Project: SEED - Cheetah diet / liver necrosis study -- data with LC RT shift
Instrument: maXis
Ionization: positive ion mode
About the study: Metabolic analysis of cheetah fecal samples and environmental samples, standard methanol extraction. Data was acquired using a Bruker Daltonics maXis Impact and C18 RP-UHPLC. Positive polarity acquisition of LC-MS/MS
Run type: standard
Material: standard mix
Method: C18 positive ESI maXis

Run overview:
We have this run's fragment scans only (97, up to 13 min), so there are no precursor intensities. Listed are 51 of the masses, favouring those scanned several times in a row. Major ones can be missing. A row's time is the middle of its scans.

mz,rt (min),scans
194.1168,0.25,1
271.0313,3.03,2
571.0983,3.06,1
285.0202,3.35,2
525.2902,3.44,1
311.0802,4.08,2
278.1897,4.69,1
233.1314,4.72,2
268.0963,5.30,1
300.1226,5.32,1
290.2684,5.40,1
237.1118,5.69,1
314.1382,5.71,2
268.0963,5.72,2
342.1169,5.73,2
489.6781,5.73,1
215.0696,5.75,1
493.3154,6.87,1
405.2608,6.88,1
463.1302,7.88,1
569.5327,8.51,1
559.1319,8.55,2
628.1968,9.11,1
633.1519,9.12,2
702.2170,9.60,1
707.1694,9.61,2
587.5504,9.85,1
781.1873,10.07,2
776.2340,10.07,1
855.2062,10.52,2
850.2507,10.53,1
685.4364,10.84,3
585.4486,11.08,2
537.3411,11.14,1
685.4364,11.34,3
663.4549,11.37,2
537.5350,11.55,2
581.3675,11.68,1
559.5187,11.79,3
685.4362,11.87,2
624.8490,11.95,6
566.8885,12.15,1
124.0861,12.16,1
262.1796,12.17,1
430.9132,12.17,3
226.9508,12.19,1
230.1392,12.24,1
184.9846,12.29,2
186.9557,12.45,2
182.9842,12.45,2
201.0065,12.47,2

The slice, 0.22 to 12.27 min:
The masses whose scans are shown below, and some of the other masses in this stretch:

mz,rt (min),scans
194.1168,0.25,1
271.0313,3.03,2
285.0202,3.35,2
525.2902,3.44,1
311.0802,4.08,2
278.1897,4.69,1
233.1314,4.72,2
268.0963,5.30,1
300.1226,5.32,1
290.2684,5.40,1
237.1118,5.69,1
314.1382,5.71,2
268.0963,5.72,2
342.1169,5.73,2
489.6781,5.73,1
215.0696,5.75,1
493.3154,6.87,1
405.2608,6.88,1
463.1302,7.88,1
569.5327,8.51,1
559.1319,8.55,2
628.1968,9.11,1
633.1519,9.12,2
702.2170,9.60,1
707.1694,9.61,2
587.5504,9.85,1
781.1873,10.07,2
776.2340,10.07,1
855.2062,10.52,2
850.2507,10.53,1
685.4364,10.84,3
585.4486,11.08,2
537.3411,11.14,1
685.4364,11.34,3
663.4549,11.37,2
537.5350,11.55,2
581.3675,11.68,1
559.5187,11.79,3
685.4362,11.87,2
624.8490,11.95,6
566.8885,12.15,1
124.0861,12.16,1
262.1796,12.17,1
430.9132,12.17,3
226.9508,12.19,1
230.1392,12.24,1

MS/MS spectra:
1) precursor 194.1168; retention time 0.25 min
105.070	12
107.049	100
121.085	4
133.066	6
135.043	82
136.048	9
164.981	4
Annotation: The ion is C11H16NO2+. A better scan would help confirm this.
Assigned peaks:
105.070 C8H9+ (loss of C3H7NO2)
107.049 C7H7O+ (loss of C4H9NO)
133.066 C9H9O+ (loss of C2H7NO)

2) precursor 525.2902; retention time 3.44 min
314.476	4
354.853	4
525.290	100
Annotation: Best ion formula, uncertain: C22H46NaO12+. This ion alone may not settle the call.

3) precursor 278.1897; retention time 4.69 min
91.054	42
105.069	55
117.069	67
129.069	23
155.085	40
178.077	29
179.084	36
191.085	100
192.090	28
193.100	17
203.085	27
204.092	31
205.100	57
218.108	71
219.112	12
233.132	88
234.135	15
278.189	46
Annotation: Best ion formula, uncertain: C20H24N+. A better scan would help confirm this.
Assigned peaks:
91.054 C7H7+
105.069 C8H9+
117.069 C9H9+
129.069 C10H9+
155.085 C12H11+
191.085 C15H11+ (loss of C5H13N)
218.108 C17H14+•
233.132 C18H17+ (loss of C2H7N)
278.189 C20H24N+ precursor

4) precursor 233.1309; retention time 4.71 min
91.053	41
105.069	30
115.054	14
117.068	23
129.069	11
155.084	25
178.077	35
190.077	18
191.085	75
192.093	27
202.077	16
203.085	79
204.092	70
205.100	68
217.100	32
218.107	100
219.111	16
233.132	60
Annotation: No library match. Formula: undetermined. Precursor loses C2H4 to 205.100, C6H6 to 155.084.

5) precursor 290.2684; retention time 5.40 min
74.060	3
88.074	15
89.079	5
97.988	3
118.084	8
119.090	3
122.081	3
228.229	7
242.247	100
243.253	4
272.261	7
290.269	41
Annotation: Best ion formula, uncertain: C16H36NO3+. The call may need more than this one scan.
Possible structures for C16H35NO3 [M+H]+ (probability):
N,N-bis(2-hydroxyethyl)dodecan-1-amine oxide, CCCCCCCCCCCC[N+]([O-])(CCO)CCO: 34%
other: 66%
Assigned peaks:
242.247 C15H32NO+ (loss of CH4O2)
290.269 C16H36NO3+ precursor

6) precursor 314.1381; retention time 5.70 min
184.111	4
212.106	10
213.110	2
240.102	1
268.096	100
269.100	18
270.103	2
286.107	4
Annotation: Likely Coumarin 314, CCOC(=O)c1cc2cc3c4c(c2oc1=O)CCCN4CCC3 (C18H19NO4, [M+H]+). Class: Coumarins and derivatives.
Possible structures for C18H19NO4 [M+H]+ (probability):
Coumarin 314, CCOC(=O)c1cc2cc3c4c(c2oc1=O)CCCN4CCC3: 89%
other: 11%
Assigned peaks:
212.106 C14H14NO+
268.096 C16H14NO3+ (loss of C2H6O)

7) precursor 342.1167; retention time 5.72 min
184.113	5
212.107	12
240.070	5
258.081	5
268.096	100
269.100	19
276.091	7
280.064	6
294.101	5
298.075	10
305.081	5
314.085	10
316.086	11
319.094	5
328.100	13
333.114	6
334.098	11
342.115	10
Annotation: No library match. Candidate ion formulas, none certain: C19H20NO3S+, score 0.10.

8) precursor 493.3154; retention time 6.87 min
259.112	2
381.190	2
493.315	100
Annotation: Best ion formula, uncertain: C26H46NaO7+. A better scan would help confirm this.

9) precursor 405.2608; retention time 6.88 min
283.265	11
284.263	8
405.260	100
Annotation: Best ion formula, uncertain: C22H38NaO5+. A better scan would help confirm this.

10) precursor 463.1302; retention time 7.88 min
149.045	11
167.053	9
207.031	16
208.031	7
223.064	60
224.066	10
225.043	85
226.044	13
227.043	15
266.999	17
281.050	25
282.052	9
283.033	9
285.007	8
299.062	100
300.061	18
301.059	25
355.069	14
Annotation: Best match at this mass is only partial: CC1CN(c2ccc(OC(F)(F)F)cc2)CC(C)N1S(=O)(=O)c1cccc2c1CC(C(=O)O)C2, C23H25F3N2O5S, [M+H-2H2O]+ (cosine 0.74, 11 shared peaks). Formula: undetermined.

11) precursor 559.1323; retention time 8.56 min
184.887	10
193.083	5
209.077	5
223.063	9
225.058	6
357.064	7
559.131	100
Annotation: Ion C25H27N4O7S2+, likely [M+H]+ of C25H26N4O7S2; structure open. A better scan would help confirm this.
Possible structures for C25H26N4O7S2 [M+H]+ (probability):
COc1cccc(C=NNC(=O)C2CN(S(=O)(=O)c3ccccc3)CCN2S(=O)(=O)c2ccccc2)c1O: 26%
COc1cc(C=NNC(=O)C2CN(S(=O)(=O)c3ccccc3)CCN2S(=O)(=O)c2ccccc2)ccc1O: 7%
other: 67%
Assigned peaks:
193.083 C7H17N2S2+
223.063 C8H15O5S+
225.058 C11H13O3S+
559.131 C25H27N4O7S2+ precursor

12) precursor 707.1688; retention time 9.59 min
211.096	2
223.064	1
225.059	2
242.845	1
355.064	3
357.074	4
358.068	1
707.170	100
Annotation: Reads as siloxane background ion. A better scan would help confirm this.

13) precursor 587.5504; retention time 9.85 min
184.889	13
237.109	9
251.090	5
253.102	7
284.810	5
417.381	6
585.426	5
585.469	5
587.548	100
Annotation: Reads as inorganic or metal-containing ion. A better scan would help confirm this.

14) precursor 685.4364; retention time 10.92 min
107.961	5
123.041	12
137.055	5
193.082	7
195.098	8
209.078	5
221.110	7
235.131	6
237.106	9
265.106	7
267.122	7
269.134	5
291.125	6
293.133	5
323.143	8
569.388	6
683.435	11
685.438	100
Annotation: Best ion formula, uncertain: C42H63NaO4P+. This ion alone may not settle the call.

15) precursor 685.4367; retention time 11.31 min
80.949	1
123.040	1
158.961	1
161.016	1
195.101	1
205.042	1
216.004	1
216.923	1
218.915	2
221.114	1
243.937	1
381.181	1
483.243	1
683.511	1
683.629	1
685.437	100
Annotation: Best ion formula, uncertain: C42H63NaO4P+. A better scan would help confirm this.

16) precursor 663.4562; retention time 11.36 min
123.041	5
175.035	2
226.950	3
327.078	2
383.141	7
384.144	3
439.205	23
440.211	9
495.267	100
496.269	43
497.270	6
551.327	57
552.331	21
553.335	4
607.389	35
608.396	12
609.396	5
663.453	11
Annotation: Putatively Tris(2,4-di-tert-butylphenyl)phosphate (C42H63O4P, [M+H]+): O(c1ccc(C(C)(C)C)cc1C(C)(C)C)P(=O)(Oc1ccc(C(C)(C)C)cc1C(C)(C)C)Oc1ccc(C(C)(C)C)cc1C(C)(C)C A positional isomer or stereoisomer could give the same spectrum. Compound class: Organic acids and derivatives > Organic phosphoric acids and derivatives.
Assigned peaks:
327.078 C18H16O4P+
383.141 C22H24O4P+
439.205 C26H32O4P+
495.267 C30H40O4P+
551.327 C34H48O4P+
607.389 C38H56O4P+ (loss of C4H8)
663.453 C42H64O4P+ precursor

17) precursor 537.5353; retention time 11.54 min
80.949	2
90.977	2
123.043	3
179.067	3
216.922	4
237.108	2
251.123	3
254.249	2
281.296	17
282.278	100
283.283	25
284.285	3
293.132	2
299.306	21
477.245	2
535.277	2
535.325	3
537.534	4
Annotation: Ion C34H69N2O2+, likely [M+H]+ of C34H68N2O2; structure open. A better scan would help confirm this.
Possible structures for C34H68N2O2 [M+H]+ (probability):
N-[2-(hexadecanoylamino)ethyl]hexadecanamide, CCCCCCCCCCCCCCCC(=O)NCCNC(=O)CCCCCCCCCCCCCCC: 32%
2-hexyl-N-[2-(2-hexyldecanoylamino)ethyl]decanamide, CCCCCCCCC(CCCCCC)C(=O)NCCNC(=O)C(CCCCCC)CCCCCCCC: 5%
other: 63%
Assigned peaks:
281.296 C18H37N2+
282.278 C18H36NO+
299.306 C18H39N2O+
537.534 C34H69N2O2+ precursor

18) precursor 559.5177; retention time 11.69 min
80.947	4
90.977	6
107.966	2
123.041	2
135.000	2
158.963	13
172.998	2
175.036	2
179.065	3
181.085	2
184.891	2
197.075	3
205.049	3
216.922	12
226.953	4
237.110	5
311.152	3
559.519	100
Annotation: Reads as inorganic or metal-containing ion. A better scan would help confirm this.

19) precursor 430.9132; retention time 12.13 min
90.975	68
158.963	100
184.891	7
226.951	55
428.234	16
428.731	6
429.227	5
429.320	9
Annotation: Reads as salt cluster ion.

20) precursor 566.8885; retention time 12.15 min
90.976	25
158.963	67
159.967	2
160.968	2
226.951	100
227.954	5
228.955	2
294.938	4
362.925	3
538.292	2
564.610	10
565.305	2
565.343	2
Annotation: Reads as salt cluster ion.

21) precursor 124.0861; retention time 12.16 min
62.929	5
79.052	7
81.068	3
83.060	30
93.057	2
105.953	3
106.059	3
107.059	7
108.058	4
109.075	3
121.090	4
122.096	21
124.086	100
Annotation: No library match. Formula: undetermined. Precursor loses NH3 to 107.059.

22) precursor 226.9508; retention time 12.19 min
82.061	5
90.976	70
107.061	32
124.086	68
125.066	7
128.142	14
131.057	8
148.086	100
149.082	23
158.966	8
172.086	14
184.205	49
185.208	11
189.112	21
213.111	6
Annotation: Reads as salt cluster ion. A better scan would help confirm this.

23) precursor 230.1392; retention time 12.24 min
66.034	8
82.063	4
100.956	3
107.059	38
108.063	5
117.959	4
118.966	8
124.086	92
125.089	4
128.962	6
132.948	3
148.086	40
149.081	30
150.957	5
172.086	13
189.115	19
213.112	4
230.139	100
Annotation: Best ion formula, uncertain: C12H16N5+. A better scan would help confirm this.

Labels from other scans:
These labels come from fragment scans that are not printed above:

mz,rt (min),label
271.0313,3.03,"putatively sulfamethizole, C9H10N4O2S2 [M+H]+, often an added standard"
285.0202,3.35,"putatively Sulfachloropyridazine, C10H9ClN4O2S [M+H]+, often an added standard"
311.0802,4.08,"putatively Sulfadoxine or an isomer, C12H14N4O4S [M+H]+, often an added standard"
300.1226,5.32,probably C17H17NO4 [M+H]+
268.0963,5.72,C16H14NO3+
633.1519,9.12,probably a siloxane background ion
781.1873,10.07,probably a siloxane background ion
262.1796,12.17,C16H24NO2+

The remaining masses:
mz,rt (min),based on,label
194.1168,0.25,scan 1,probably C11H16NO2+
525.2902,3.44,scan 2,tentatively C22H46NaO12+
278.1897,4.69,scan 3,tentatively C20H24N+
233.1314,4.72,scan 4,unassigned
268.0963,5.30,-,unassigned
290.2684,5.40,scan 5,tentatively C16H36NO3+
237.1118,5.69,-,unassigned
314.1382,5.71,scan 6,"likely Coumarin 314, C18H19NO4 [M+H]+, usually a lab contaminant"
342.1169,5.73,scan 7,unassigned
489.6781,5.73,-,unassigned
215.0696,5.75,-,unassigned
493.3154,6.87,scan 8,tentatively C26H46NaO7+
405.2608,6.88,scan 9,tentatively C22H38NaO5+
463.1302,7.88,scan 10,unassigned
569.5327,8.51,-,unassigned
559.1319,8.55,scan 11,probably C25H26N4O7S2 [M+H]+
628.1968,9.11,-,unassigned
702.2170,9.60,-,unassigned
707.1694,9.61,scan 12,probably a siloxane background ion
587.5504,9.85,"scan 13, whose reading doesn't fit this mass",unassigned
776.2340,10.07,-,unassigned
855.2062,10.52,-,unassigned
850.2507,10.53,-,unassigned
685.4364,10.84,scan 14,tentatively C42H63NaO4P+
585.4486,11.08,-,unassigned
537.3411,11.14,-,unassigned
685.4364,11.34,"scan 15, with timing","probably [M+Na]+ of the molecule that gives 663.4549 (putatively Tris(2,4-di-tert-butylphenyl)phosphate), usually a lab contaminant"
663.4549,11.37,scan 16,"putatively Tris(2,4-di-tert-butylphenyl)phosphate, C42H63O4P [M+H]+, usually a lab contaminant"
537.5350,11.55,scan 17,probably C34H68N2O2 [M+H]+
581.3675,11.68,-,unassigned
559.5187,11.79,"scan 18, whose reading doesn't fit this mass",unassigned
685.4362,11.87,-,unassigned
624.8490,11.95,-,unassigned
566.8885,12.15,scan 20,probably a salt cluster ion
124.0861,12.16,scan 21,unassigned
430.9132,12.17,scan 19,probably a salt cluster ion
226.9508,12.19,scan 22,probably a salt cluster ion
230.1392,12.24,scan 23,tentatively C12H16N5+

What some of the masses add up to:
- At 11.37 min, 2 masses probably come from one molecule, putatively Tris(2,4-di-tert-butylphenyl)phosphate (C42H63O4P), usually a lab contaminant: 663.4549 [M+H]+ and 685.4364 [M+Na]+.